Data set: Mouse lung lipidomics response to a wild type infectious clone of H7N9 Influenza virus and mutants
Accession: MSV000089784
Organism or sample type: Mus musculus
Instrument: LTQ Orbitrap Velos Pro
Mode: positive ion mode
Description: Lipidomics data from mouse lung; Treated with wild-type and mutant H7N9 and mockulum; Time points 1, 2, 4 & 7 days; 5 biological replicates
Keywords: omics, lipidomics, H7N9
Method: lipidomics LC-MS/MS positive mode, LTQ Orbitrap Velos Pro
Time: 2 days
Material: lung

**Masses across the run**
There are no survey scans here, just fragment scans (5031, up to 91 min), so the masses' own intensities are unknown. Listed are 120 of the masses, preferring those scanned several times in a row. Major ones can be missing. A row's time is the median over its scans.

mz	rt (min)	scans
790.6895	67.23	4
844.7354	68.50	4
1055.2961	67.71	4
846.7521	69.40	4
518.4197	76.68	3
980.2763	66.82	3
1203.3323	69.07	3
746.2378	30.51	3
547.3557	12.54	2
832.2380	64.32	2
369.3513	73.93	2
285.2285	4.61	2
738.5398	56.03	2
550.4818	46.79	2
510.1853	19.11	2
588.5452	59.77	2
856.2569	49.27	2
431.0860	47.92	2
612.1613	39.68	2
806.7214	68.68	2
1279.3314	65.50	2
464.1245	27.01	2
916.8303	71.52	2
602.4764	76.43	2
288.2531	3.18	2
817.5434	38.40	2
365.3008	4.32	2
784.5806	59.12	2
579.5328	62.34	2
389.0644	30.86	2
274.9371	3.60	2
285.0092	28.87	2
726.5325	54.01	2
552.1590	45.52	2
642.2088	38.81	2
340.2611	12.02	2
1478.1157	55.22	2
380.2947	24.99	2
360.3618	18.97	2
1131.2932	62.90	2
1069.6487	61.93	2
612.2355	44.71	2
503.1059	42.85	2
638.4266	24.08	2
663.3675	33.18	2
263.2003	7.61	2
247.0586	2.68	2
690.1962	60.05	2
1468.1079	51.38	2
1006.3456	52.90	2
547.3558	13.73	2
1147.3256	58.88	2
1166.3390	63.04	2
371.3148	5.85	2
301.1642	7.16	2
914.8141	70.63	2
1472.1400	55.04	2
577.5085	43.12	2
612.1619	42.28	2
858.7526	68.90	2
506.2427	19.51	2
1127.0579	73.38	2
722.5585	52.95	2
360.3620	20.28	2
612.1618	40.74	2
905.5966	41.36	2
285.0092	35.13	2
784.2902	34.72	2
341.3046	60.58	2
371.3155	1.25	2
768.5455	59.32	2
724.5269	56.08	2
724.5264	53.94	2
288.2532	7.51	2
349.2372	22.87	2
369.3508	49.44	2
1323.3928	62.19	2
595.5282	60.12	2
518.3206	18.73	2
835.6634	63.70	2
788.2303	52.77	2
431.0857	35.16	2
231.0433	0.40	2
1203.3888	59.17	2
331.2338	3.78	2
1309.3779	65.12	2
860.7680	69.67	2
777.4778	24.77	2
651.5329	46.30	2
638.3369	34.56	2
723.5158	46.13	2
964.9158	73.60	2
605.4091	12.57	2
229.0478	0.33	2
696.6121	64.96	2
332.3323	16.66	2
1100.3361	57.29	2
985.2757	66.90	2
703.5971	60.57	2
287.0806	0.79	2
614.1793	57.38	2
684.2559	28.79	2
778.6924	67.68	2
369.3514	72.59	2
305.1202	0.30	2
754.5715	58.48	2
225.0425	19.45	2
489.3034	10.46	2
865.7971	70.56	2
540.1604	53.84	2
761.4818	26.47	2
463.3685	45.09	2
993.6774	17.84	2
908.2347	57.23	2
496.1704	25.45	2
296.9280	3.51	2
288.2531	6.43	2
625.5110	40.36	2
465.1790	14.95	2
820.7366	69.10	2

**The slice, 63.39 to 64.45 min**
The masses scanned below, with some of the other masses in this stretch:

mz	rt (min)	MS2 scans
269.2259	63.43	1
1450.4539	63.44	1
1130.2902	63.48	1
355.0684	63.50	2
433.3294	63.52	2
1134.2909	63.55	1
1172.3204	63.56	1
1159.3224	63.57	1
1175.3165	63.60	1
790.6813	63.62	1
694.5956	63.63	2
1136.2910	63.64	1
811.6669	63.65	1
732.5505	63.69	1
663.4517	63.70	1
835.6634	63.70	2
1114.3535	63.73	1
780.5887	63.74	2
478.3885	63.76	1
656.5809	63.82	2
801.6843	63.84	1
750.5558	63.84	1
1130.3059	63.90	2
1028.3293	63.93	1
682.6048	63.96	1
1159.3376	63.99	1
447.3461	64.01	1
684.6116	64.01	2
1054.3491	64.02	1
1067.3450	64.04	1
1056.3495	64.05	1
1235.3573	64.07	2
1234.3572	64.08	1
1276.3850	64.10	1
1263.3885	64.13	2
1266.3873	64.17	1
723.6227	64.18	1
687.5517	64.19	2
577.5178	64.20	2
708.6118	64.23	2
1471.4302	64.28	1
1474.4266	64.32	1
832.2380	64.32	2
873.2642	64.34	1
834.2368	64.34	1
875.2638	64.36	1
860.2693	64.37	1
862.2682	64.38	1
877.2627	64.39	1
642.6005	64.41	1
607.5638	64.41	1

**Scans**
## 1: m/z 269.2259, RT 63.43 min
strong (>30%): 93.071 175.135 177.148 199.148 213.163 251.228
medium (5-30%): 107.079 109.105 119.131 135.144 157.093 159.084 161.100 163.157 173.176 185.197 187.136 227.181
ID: Tentative composition C20H29+. Some main peaks are unassigned, so the spectrum may be mixed.

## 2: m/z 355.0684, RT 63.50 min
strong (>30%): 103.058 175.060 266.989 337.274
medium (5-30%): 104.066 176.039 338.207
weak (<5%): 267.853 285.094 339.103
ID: Reads as siloxane background ion. This scan alone may not settle the call. Confidence 0.93.

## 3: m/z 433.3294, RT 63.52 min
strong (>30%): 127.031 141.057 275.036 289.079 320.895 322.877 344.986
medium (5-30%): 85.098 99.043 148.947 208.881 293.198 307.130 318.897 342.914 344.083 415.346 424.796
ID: Tentative composition C27H45O4+. This spectrum alone may not be enough to confirm it. Some main peaks are unassigned, so the spectrum may be mixed.

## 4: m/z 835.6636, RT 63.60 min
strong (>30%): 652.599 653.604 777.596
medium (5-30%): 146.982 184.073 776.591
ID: Lipid SM 42:2;O2 (C47H93N2O6P, [M+Na]+); chains and positions are not fixed. Confidence 0.98.
Fragment ions:
- 776.591 C44H84NNaO6P+
- 146.982 C2H5NaO4P+

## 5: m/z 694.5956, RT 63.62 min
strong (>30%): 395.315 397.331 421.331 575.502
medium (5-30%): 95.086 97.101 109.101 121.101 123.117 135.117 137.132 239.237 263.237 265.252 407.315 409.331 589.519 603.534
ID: Ion C42H80NO6+, likely [M+NH4]+ of C42H76O6; structure open. Confidence 0.97.
Fragment ions:
- 603.534 C39H71O4+
- 589.519 C38H69O4+
- 575.502 C37H67O4+
- 421.331 C26H45O4+
- 409.331 C25H45O4+
- 407.315 C25H43O4+
- 397.331 C24H45O4+
- 395.315 C24H43O4+
- 265.252 C18H33O+
- 263.237 C18H31O+
- 239.237 C16H31O+
- 137.132 C10H17+
- 135.117 C10H15+
- 123.117 C9H15+
- 121.101 C9H13+
- 109.101 C8H13+
- 97.101 C7H13+
- 95.086 C7H11+

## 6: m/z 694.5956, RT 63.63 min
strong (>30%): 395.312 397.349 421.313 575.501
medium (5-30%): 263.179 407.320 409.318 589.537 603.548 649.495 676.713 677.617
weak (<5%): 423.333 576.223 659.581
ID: Tentative composition C42H80NO6+.

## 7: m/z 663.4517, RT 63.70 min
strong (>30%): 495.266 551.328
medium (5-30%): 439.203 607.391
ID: [M+H]+ of C42H63O4P, probably Tris(2,4-di-tert-butylphenyl)phosphate, CC(C)(C)c1ccc(OP(=O)(Oc2ccc(C(C)(C)C)cc2C(C)(C)C)Oc2ccc(C(C)(C)C)cc2C(C)(C)C)c(C(C)(C)C)c1. Confidence 0.80.
Fragment ions:
- 607.391 C38H56O4P+
- 551.328 C34H48O4P+
- 495.266 C30H40O4P+
- 439.203 C26H32O4P+
Candidates for C42H63O4P [M+H]+, with the chance of each:
- Tris(2,4-di-tert-butylphenyl)phosphate, CC(C)(C)c1ccc(OP(=O)(Oc2ccc(C(C)(C)C)cc2C(C)(C)C)Oc2ccc(C(C)(C)C)cc2C(C)(C)C)c(C(C)(C)C)c1: 80%
- tris(3,5-ditert-butylphenyl) phosphate, CC(C)(C)c1cc(OP(=O)(Oc2cc(C(C)(C)C)cc(C(C)(C)C)c2)Oc2cc(C(C)(C)C)cc(C(C)(C)C)c2)cc(C(C)(C)C)c1: 4%
- something else: 16%

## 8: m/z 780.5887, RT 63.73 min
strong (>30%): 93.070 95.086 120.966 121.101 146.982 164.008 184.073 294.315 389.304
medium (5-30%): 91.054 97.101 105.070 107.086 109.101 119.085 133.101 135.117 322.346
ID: The ion is C45H83NO7P+. Confidence 0.94. Class: Glycerophospholipids.
Fragment ions:
- 389.304 C25H41O3+
- 322.346 C22H44N+
- 294.315 C20H40N+
- 184.073 C5H15NO4P+
- 135.117 C10H15+
- 133.101 C10H13+
- 121.101 C9H13+
- 119.085 C9H11+
- 109.101 C8H13+
- 107.086 C8H11+
- 105.070 C8H9+
- 97.101 C7H13+
- 95.086 C7H11+
- 93.070 C7H9+
- 91.054 C7H7+

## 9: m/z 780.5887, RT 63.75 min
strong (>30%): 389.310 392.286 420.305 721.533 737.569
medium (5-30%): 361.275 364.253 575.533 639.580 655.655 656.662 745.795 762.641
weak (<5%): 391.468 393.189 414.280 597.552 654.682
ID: Tentative composition C45H83NO7P+.

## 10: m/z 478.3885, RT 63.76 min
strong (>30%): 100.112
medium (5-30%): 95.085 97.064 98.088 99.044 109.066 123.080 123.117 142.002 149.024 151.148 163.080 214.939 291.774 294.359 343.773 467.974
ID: Tentative composition C29H52NO4+. Confidence 0.56.
Fragment ions:
- 151.148 C11H19+
- 149.024 C8H5O3+
- 123.117 C9H15+
- 123.080 C8H11O+
- 109.066 C7H9O+
- 100.112 C6H14N+
- 99.044 C5H7O2+
- 97.064 C6H9O+
- 95.085 C7H11+

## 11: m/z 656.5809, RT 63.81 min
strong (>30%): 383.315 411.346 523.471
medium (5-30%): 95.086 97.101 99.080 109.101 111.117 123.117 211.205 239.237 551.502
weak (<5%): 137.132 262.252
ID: Lipid: TG 36:0 (C39H74O6, [M+NH4]+). Sum composition; the individual chains are not resolved.
Fragment ions:
- 551.502 C35H67O4+
- 523.471 C33H63O4+
- 411.346 C25H47O4+
- 383.315 C23H43O4+
- 239.237 C16H31O+
- 211.205 C14H27O+
- 137.132 C10H17+
- 123.117 C9H15+
- 111.117 C8H15+
- 109.101 C8H13+
- 99.080 C6H11O+
- 97.101 C7H13+
- 95.086 C7H11+

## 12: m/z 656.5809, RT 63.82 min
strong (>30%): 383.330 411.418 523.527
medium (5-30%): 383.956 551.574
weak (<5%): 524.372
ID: The ion is C39H78NO6+. This scan alone may not settle the call.

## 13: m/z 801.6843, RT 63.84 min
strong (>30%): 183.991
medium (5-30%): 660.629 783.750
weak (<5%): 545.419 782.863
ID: Tentatively the lipid SM 41:1;O2 (C46H93N2O6P, [M+H]+). Another ion of the same compound would help confirm this. Confidence 0.61.
Fragment ions:
- 660.629 C43H82NO3+
- 183.991 C7H5O4P+•

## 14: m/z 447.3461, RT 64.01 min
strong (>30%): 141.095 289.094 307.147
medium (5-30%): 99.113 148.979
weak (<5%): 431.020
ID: Tentative composition C28H47O4+. Some main peaks are unassigned, so the spectrum may be mixed.

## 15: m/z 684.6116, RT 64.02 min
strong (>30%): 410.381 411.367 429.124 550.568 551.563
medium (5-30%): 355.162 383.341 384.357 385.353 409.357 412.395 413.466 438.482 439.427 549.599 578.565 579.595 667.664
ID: The ion is C41H82NO6+. This scan alone may not settle the call.

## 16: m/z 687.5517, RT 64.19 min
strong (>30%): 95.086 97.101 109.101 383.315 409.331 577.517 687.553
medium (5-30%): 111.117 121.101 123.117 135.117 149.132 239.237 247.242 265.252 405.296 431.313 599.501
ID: Ion C41H76NaO6+, likely [M+Na]+ of C41H76O6; structure open. Confidence 0.95.
Fragment ions:
- 687.553 C41H76NaO6+ precursor
- 431.313 C25H44NaO4+
- 409.331 C25H45O4+
- 405.296 C23H42NaO4+
- 383.315 C23H43O4+
- 265.252 C18H33O+
- 247.242 C18H31+
- 239.237 C16H31O+
- 149.132 C11H17+
- 135.117 C10H15+
- 123.117 C9H15+
- 121.101 C9H13+
- 111.117 C8H15+
- 109.101 C8H13+
- 97.101 C7H13+
- 95.086 C7H11+

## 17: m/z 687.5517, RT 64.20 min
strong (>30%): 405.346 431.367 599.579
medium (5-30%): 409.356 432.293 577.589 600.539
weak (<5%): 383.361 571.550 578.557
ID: The ion is C41H76NaO6+. This scan alone may not settle the call.

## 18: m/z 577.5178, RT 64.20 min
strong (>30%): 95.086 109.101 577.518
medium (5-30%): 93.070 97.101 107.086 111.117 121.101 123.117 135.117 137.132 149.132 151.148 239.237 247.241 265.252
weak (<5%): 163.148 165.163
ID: The ion is C37H69O4+. Confidence 1.00.
Fragment ions:
- 577.518 C37H69O4+ precursor
- 265.252 C18H33O+
- 247.241 C18H31+
- 239.237 C16H31O+
- 165.163 C12H21+
- 163.148 C12H19+
- 151.148 C11H19+
- 149.132 C11H17+
- 137.132 C10H17+
- 135.117 C10H15+
- 123.117 C9H15+
- 121.101 C9H13+
- 111.117 C8H15+
- 109.101 C8H13+
- 107.086 C8H11+
- 97.101 C7H13+
- 95.086 C7H11+
- 93.070 C7H9+

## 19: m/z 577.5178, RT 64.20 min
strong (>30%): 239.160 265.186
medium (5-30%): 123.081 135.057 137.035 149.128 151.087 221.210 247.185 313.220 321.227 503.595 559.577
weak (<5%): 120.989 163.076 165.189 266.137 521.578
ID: The ion is C37H69O4+. This scan alone may not settle the call.

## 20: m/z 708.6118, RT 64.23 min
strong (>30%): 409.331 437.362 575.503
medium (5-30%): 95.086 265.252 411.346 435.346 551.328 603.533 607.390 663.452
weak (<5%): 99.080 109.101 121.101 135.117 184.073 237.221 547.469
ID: [M+NH4]+ of TG 40:2, C43H78O6 (rule-based lipid annotation).
Fragment ions:
- 603.533 C39H71O4+
- 575.503 C37H67O4+
- 437.362 C27H49O4+
- 435.346 C27H47O4+
- 411.346 C25H47O4+
- 409.331 C25H45O4+
- 265.252 C18H33O+
- 135.117 C10H15+
- 99.080 C6H11O+
- 95.086 C7H11+

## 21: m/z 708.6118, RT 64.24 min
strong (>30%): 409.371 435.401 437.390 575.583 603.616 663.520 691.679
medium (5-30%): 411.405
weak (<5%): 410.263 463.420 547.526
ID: The ion is C43H82NO6+. This scan alone may not settle the call.

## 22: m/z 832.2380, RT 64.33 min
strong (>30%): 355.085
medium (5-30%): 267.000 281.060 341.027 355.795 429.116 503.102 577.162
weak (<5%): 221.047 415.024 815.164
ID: Reads as siloxane background ion. This scan alone may not settle the call. Confidence 0.93.

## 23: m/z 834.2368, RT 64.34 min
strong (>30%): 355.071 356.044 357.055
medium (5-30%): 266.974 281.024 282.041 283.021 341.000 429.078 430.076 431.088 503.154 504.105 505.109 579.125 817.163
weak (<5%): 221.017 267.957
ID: Reads as siloxane background ion. This scan alone may not settle the call. Confidence 0.93.

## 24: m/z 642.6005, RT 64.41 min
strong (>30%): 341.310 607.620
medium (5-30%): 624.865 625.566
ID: The ion is C39H80NO5+.

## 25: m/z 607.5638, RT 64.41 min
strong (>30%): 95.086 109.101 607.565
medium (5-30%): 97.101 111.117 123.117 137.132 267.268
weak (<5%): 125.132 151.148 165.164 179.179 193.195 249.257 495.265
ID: The ion is C39H75O4+. Confidence 1.00. Class: Glycerolipids.
Fragment ions:
- 607.565 C39H75O4+ precursor
- 267.268 C18H35O+
- 249.257 C18H33+
- 165.164 C12H21+
- 151.148 C11H19+
- 137.132 C10H17+
- 125.132 C9H17+
- 123.117 C9H15+
- 111.117 C8H15+
- 109.101 C8H13+
- 97.101 C7H13+
- 95.086 C7H11+

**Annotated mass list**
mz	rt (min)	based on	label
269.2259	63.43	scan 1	tentatively C20H29+ (the spectrum may be mixed)
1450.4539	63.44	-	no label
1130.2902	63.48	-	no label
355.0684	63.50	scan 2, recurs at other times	probably a siloxane background ion (perhaps background, or a peak's tail)
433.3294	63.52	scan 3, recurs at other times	tentatively C27H45O4+ (the spectrum may be mixed) (perhaps background, or a peak's tail)
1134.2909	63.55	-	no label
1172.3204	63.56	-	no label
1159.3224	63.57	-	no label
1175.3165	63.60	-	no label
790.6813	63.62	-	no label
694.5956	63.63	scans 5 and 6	probably C42H76O6 [M+NH4]+
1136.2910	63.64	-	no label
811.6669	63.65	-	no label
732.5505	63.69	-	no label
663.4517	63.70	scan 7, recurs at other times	likely Tris(2,4-di-tert-butylphenyl)phosphate, C42H63O4P [M+H]+, usually a lab contaminant (perhaps background, or a peak's tail)
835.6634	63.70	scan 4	SM 42:2;O2, C47H93N2O6P [M+Na]+
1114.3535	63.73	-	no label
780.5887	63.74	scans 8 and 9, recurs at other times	C45H83NO7P+ (perhaps background, or a peak's tail)
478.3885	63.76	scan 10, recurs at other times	tentatively C29H52NO4+ (perhaps background, or a peak's tail)
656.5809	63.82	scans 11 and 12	TG 36:0, C39H74O6 [M+NH4]+
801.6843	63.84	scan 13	tentatively SM 41:1;O2, C46H93N2O6P [M+H]+
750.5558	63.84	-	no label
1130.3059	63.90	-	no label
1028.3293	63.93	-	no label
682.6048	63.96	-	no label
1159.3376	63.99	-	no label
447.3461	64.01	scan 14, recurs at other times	tentatively C28H47O4+ (the spectrum may be mixed) (perhaps background, or a peak's tail)
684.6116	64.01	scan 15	probably C41H82NO6+
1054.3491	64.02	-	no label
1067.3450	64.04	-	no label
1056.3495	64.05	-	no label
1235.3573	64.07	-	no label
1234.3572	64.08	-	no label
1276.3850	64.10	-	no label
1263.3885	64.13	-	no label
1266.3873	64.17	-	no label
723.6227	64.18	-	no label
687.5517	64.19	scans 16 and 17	probably C41H76O6 [M+Na]+
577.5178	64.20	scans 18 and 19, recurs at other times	C37H69O4+ (perhaps background, or a peak's tail)
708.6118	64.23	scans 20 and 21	TG 40:2, C43H78O6 [M+NH4]+
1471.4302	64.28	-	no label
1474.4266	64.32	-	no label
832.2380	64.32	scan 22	probably a siloxane background ion
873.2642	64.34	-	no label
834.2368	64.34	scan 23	probably a siloxane background ion
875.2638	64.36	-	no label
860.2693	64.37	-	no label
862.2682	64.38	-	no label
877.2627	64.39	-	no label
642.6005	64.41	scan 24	probably C39H80NO5+
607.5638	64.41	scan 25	C39H75O4+